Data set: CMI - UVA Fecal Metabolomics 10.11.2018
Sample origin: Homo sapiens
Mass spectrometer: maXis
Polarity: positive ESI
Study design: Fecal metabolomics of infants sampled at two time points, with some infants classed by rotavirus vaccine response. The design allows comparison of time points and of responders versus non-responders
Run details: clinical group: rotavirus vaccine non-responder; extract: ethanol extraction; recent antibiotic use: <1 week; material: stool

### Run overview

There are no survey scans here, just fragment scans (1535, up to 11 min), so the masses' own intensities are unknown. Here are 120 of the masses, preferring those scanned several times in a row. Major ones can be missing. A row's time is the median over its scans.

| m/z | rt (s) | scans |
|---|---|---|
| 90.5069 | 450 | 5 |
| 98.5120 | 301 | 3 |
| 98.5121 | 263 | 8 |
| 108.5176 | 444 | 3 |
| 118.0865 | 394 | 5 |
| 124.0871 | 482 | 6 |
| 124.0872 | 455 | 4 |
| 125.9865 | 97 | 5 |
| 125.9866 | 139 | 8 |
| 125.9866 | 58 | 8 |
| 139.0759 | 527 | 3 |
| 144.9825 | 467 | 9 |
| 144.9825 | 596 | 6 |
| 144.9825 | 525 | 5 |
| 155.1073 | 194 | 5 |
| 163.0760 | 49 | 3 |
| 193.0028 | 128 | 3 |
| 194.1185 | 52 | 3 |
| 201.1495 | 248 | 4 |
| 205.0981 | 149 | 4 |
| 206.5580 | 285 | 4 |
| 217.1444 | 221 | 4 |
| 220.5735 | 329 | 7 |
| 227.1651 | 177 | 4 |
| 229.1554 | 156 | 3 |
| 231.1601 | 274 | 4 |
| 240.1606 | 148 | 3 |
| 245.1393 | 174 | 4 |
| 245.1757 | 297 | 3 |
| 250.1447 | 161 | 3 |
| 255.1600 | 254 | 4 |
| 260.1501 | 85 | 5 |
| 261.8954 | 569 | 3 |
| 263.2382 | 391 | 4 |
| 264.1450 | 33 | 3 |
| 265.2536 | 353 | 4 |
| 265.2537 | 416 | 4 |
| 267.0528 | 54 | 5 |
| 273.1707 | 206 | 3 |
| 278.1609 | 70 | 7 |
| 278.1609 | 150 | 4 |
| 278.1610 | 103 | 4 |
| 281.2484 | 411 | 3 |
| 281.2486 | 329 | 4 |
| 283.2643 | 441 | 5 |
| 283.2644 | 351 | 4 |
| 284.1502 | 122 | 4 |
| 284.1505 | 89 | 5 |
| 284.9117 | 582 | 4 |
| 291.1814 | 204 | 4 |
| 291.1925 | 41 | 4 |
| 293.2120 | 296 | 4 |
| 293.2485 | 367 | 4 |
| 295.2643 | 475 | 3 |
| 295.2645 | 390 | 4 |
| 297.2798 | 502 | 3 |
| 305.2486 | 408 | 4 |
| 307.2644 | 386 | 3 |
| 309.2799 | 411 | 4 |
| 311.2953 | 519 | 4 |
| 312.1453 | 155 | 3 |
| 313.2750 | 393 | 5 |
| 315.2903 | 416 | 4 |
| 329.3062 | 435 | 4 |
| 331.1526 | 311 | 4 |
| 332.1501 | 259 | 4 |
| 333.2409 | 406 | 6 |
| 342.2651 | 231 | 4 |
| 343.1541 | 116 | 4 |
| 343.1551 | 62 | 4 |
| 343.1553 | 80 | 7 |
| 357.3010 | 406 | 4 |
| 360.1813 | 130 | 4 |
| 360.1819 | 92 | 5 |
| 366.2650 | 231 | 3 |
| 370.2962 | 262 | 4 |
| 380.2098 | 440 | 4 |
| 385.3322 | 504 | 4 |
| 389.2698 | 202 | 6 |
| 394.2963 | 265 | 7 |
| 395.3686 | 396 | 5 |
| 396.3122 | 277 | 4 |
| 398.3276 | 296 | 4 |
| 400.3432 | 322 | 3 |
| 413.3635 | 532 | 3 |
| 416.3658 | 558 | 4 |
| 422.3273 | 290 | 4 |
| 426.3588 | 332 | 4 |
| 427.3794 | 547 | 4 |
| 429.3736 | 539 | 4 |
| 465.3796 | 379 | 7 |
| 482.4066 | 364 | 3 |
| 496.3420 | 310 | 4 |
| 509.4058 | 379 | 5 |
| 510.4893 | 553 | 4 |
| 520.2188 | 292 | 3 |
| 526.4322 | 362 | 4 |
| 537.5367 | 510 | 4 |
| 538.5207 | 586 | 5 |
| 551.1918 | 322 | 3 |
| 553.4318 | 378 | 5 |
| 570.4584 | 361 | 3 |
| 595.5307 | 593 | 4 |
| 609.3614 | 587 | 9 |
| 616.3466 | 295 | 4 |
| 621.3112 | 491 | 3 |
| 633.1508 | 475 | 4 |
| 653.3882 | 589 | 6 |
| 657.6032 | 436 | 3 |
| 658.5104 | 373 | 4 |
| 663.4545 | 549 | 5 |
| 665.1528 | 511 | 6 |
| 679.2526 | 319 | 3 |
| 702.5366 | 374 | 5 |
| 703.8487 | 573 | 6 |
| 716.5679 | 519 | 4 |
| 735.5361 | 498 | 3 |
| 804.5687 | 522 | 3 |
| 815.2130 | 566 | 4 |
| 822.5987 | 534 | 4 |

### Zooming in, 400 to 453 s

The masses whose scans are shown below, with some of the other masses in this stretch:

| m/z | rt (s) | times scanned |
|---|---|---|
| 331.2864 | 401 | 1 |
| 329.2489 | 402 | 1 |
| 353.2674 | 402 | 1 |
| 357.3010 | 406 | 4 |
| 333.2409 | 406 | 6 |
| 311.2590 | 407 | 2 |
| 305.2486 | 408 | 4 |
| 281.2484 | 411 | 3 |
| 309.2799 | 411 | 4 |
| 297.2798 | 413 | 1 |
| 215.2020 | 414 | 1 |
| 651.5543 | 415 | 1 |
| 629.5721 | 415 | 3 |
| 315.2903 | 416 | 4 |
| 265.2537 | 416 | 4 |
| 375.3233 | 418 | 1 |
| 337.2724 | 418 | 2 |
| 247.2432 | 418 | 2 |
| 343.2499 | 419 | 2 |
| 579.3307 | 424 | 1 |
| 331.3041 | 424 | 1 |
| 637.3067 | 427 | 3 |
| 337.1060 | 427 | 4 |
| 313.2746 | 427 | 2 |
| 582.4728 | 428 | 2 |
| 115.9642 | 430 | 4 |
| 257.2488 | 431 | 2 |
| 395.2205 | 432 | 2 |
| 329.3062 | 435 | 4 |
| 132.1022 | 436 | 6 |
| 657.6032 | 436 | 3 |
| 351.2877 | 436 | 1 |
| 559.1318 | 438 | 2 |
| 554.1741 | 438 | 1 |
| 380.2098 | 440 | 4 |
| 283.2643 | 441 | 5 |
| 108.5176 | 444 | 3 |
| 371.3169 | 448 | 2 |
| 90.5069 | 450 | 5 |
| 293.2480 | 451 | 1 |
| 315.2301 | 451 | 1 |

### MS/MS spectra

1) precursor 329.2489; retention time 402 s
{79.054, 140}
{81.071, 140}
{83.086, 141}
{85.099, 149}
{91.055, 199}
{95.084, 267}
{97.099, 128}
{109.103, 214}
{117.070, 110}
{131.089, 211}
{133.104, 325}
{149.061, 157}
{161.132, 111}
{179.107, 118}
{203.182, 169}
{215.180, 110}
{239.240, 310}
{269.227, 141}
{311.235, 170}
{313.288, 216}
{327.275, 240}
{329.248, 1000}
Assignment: Composition C22H33O2+; not identified further.

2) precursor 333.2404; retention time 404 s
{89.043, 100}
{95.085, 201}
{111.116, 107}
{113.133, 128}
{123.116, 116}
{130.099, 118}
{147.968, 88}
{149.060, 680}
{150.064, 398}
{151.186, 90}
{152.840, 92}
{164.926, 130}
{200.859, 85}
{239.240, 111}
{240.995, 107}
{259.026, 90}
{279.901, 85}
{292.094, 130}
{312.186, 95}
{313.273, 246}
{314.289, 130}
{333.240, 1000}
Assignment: Tentative composition C19H34NaO3+. This ion alone may not settle the call.

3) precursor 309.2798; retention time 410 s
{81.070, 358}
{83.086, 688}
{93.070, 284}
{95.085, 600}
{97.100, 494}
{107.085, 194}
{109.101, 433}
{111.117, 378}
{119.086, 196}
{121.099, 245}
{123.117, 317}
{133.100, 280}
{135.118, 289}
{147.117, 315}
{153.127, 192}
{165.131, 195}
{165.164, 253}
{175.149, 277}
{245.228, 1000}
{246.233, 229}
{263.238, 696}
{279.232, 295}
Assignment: Likely formula C20H36O2 ([M+H]+, ion C20H37O2+). Likely class: Fatty Acyls.
Peak assignments: 81.070 C6H9+; 83.086 C6H11+; 93.070 C7H9+; 95.085 C7H11+; 107.085 C8H11+; 109.101 C8H13+; 111.117 C8H15+; 119.086 C9H11+; 123.117 C9H15+; 147.117 C11H15+; 153.127 C10H17O+; 165.164 C12H21+; 245.228 C18H29+; 263.238 C18H31O+ (loss of C2H6O); 279.232 C18H31O2+ (loss of C2H6)

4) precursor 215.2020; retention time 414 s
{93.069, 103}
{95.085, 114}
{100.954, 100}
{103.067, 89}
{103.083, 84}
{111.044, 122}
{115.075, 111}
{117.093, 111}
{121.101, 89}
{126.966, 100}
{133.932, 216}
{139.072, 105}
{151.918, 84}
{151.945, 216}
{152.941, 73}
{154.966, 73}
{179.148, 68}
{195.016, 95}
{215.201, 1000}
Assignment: Composition C13H27O2+; not identified further. A better scan would help confirm this.

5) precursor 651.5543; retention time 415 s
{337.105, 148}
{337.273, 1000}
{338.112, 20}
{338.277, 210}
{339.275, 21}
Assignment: Composition C38H76NaO6+; not identified further. Likely class: Fatty Acyls.
Peak assignments: 337.273 C19H38NaO3+

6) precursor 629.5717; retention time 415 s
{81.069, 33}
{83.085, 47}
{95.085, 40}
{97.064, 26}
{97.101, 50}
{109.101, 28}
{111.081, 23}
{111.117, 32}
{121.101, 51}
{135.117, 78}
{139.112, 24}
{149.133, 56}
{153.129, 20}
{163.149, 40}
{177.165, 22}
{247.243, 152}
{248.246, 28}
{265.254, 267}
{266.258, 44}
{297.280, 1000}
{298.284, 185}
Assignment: Composition C38H77O6+; not identified further. Likely class: Fatty Acyls.
Peak assignments: 83.085 C6H11+; 97.101 C7H13+; 121.101 C9H13+; 135.117 C10H15+; 149.133 C11H17+; 163.149 C12H19+; 247.243 C18H31+; 265.254 C18H33O+; 297.280 C19H37O2+

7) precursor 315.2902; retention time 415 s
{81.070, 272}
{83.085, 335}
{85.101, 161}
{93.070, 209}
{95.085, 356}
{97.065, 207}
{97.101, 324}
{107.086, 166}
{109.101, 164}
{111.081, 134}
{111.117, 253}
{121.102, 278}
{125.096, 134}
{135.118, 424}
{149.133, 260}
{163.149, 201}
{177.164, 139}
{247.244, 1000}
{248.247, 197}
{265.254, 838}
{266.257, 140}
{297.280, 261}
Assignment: Likely formula C19H38O3 ([M+H]+, ion C19H39O3+). Likely class: Fatty Acyls.
Peak assignments: 81.070 C6H9+; 83.085 C6H11+; 85.101 C6H13+; 93.070 C7H9+; 95.085 C7H11+; 97.065 C6H9O+; 97.101 C7H13+; 107.086 C8H11+; 109.101 C8H13+; 111.081 C7H11O+; 111.117 C8H15+; 121.102 C9H13+; 125.096 C8H13O+; 135.118 C10H15+; 149.133 C11H17+; 163.149 C12H19+; 265.254 C18H33O+; 297.280 C19H37O2+ (loss of H2O)

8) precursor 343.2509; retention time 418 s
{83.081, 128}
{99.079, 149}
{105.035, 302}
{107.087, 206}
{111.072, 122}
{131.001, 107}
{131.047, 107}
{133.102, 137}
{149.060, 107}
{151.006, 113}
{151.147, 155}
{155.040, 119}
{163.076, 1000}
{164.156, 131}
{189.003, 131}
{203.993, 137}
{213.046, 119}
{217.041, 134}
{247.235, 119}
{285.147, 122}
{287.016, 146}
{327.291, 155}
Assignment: Small ions: 133.102 C10H13+. Formula: undetermined. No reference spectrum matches.

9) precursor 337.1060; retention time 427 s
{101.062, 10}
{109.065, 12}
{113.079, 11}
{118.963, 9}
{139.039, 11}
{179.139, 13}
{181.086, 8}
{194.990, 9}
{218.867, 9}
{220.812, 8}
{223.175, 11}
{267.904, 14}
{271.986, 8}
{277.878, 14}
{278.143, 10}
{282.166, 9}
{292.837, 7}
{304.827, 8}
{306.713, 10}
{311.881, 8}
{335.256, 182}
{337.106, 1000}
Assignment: Composition C18H18NaO5+; not identified further. This ion alone may not settle the call.

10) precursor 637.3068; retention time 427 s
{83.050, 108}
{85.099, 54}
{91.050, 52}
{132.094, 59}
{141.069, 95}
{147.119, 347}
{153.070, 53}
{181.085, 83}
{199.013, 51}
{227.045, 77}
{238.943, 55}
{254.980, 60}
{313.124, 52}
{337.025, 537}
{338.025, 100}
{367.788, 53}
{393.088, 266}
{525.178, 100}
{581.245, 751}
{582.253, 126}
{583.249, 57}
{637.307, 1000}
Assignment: Likely formula C33H50O8P2 ([M+H]+, ion C33H51O8P2+). A better scan would help confirm this.
Ranked candidates for C33H50O8P2 [M+H]+: 0.35 CC(C)(C)c1ccc(OP2(=O)OCC3(CO2)COP(=O)(Oc2ccc(C(C)(C)C)cc2C(C)(C)C)OC3)c(C(C)(C)C)c1; 0.65 something else
Peak assignments: 83.050 C5H7O+; 141.069 C11H9+; 153.070 C12H9+; 313.124 C22H17O2+; 337.025 C11H15O8P2+; 393.088 C15H23O8P2+; 581.245 C29H43O8P2+ (loss of C4H8); 582.253 C29H44O8P2+•; 637.307 C33H51O8P2+ precursor

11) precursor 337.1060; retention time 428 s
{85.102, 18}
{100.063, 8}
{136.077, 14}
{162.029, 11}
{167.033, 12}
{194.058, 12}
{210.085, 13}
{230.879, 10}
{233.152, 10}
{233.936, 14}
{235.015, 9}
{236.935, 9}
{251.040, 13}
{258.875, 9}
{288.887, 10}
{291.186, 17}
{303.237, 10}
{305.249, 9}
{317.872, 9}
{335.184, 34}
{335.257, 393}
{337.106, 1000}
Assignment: Composition C18H18NaO5+; not identified further. This ion alone may not settle the call.

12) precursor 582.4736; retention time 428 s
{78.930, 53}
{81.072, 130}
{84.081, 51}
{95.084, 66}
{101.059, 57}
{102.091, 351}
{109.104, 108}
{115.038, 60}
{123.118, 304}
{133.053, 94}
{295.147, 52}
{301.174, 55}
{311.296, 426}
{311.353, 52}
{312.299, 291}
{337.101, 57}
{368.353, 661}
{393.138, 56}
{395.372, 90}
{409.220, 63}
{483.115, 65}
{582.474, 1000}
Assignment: Tentative composition C34H64NO6+.
Peak assignments: 84.081 C5H10N+; 102.091 C5H12NO+; 115.038 C5H7O3+; 123.118 C9H15+; 133.053 C8H7NO+•; 311.296 C20H39O2+; 368.353 C23H46NO2+; 582.474 C34H64NO6+ precursor

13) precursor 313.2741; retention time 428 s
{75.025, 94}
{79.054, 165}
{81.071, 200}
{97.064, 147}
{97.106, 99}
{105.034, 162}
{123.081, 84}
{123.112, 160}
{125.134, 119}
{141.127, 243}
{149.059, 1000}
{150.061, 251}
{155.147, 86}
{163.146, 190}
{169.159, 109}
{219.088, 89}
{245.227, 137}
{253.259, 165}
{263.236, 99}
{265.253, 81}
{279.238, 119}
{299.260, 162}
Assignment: Tentative composition C19H37O3+.

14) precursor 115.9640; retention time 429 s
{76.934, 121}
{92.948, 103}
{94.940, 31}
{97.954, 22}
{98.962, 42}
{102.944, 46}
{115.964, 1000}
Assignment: Reads as inorganic or metal-containing ion.

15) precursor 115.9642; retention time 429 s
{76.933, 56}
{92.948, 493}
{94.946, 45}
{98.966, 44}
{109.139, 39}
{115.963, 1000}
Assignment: Reads as inorganic or metal-containing ion.

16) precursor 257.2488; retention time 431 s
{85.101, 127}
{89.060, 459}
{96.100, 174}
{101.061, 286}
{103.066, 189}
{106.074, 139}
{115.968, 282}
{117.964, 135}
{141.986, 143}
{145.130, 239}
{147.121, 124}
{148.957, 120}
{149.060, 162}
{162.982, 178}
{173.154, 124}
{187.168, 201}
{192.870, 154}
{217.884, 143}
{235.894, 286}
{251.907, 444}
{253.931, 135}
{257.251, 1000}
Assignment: Small ions: 173.154 C10H21O2+, 89.060 C4H9O2+, 85.101 C6H13+. Often a marker: 89.060 (polyethylene glycol unit); isomers are possible. Formula: undetermined. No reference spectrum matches.

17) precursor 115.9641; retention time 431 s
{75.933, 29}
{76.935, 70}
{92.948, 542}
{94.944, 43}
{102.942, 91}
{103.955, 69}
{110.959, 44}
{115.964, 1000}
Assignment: Reads as inorganic or metal-containing ion.

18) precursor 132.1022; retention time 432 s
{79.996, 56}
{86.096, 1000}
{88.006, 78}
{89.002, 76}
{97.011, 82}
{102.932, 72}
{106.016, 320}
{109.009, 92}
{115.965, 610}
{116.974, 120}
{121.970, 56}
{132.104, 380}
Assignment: Composition C6H14NO2+; not identified further. A better scan would help confirm this.

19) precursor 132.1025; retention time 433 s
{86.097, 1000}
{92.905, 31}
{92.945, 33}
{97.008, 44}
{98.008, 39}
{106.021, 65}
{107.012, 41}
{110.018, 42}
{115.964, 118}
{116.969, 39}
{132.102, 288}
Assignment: Tentatively Leucine, CC(C)CC(N)C(=O)O or a related isomer (C6H13NO2, [M+H]+). Likely class: Carboxylic acids and derivatives.
Peak assignments: 86.097 C5H12N+ (loss of CH2O2); 132.102 C6H14NO2+ precursor

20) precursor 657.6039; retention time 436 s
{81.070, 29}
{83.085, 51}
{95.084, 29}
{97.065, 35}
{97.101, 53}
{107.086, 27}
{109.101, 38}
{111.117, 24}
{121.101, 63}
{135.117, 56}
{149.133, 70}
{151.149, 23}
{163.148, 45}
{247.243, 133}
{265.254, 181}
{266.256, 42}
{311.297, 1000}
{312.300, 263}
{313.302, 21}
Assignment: Composition C40H81O6+; not identified further.

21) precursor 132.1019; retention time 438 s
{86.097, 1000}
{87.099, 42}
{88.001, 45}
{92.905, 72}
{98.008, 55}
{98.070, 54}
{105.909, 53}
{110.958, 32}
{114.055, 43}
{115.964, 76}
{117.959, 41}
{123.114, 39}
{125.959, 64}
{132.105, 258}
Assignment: Tentatively Leucine, CC(C)CC(N)C(=O)O or a related isomer (C6H13NO2, [M+H]+). Likely class: Carboxylic acids and derivatives.
Peak assignments: 86.097 C5H12N+ (loss of CH2O2)

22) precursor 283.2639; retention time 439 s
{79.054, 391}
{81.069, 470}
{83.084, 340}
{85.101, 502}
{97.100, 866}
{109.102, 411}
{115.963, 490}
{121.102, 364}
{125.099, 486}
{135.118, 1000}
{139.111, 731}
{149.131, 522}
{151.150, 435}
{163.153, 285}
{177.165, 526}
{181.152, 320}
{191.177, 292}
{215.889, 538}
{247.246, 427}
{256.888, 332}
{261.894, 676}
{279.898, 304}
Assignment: Composition C18H35O2+; not identified further. Some main peaks are unassigned, so the spectrum may be mixed.

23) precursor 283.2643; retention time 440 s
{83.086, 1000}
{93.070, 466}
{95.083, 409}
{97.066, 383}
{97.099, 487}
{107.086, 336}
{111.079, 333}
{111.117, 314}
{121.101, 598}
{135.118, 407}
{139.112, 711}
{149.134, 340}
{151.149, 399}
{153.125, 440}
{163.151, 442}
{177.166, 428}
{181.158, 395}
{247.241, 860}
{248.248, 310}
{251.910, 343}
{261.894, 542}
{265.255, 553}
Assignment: Composition C18H35O2+; not identified further.

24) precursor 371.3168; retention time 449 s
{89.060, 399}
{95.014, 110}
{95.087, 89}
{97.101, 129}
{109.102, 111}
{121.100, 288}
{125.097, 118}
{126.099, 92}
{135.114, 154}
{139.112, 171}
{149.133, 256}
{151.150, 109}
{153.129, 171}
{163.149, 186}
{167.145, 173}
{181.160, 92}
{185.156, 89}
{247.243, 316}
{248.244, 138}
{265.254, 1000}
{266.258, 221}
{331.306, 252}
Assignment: Composition C22H43O4+; not identified further.
Peak assignments: 97.101 C7H13+; 109.102 C8H13+; 125.097 C8H13O+; 139.112 C9H15O+; 149.133 C11H17+; 163.149 C12H19+; 181.160 C12H21O+; 265.254 C18H33O+

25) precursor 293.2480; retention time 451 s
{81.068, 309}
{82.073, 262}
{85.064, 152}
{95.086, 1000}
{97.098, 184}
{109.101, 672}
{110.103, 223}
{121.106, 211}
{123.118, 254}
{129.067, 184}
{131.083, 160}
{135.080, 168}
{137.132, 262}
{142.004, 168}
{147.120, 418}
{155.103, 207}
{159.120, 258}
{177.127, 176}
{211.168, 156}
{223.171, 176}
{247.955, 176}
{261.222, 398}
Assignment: Composition C19H33O2+; not identified further. Some main peaks are unassigned, so the spectrum may be mixed.

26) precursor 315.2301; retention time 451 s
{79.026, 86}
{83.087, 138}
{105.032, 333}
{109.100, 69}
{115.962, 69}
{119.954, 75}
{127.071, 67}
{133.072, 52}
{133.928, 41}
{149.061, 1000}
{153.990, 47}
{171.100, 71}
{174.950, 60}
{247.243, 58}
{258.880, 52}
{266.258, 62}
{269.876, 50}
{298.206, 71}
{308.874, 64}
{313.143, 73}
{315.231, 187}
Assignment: Composition C19H32NaO2+; not identified further. This ion alone may not settle the call.

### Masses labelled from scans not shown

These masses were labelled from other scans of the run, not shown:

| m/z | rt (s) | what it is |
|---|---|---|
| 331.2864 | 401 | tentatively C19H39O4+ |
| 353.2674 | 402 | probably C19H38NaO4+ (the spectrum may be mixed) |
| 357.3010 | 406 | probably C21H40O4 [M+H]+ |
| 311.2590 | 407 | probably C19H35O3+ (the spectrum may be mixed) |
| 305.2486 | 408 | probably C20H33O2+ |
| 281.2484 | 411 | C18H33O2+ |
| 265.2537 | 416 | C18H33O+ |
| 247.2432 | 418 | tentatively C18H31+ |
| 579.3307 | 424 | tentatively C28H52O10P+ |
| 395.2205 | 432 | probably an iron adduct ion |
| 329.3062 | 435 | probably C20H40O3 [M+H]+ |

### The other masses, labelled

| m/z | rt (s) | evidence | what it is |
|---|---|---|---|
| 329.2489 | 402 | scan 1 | probably C22H33O2+ |
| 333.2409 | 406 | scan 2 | tentatively C19H34NaO3+ |
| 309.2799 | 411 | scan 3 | probably C20H36O2 [M+H]+ |
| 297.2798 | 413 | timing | probably [M+H-H2O]+ of the molecule that gives 315.2903 (C19H38O3) |
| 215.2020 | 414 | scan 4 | probably C13H27O2+ |
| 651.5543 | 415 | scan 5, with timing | probably [2M+Na]+ of the molecule that gives 315.2903 (C19H38O3) |
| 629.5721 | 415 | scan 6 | C38H77O6+ |
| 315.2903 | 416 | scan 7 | probably C19H38O3 [M+H]+ |
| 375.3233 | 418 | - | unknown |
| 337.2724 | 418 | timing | probably [M+Na]+ of the molecule that gives 315.2903 (C19H38O3) |
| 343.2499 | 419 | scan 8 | unknown |
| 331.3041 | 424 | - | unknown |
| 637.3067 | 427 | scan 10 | probably C33H50O8P2 [M+H]+ |
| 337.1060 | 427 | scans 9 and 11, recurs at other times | probably C18H18NaO5+ (perhaps background, or a peak's tail) |
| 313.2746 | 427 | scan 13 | tentatively C19H37O3+ |
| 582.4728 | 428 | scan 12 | tentatively C34H64NO6+ |
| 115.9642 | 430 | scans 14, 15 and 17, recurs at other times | probably an inorganic or metal-containing ion (perhaps background, or a peak's tail) |
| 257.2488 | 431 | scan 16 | unknown |
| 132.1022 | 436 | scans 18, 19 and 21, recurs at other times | tentatively Leucine or an isomer, C6H13NO2 [M+H]+ (perhaps background, or a peak's tail) |
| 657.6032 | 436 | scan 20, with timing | probably [2M+H]+ of the molecule that gives 329.3062 (C20H40O3) |
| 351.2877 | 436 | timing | probably [M+Na]+ of the molecule that gives 329.3062 (C20H40O3) |
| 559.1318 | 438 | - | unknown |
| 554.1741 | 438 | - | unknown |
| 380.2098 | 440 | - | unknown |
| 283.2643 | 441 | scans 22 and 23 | probably C18H35O2+ (the spectrum may be mixed) |
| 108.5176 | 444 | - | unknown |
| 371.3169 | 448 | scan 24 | C22H43O4+ |
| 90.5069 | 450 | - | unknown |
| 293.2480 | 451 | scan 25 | probably C19H33O2+ (the spectrum may be mixed) |
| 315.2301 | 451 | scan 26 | probably C19H32NaO2+ |

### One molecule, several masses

- At 416 s, 4 masses probably come from one molecule, C19H38O3: 315.2903 [M+H]+, 337.2724 [M+Na]+, 297.2798 [M+H-H2O]+ and 651.5543 [2M+Na]+.
- At 435 s, 3 masses probably come from one molecule, C20H40O3: 329.3062 [M+H]+, 351.2877 [M+Na]+ and 657.6032 [2M+H]+.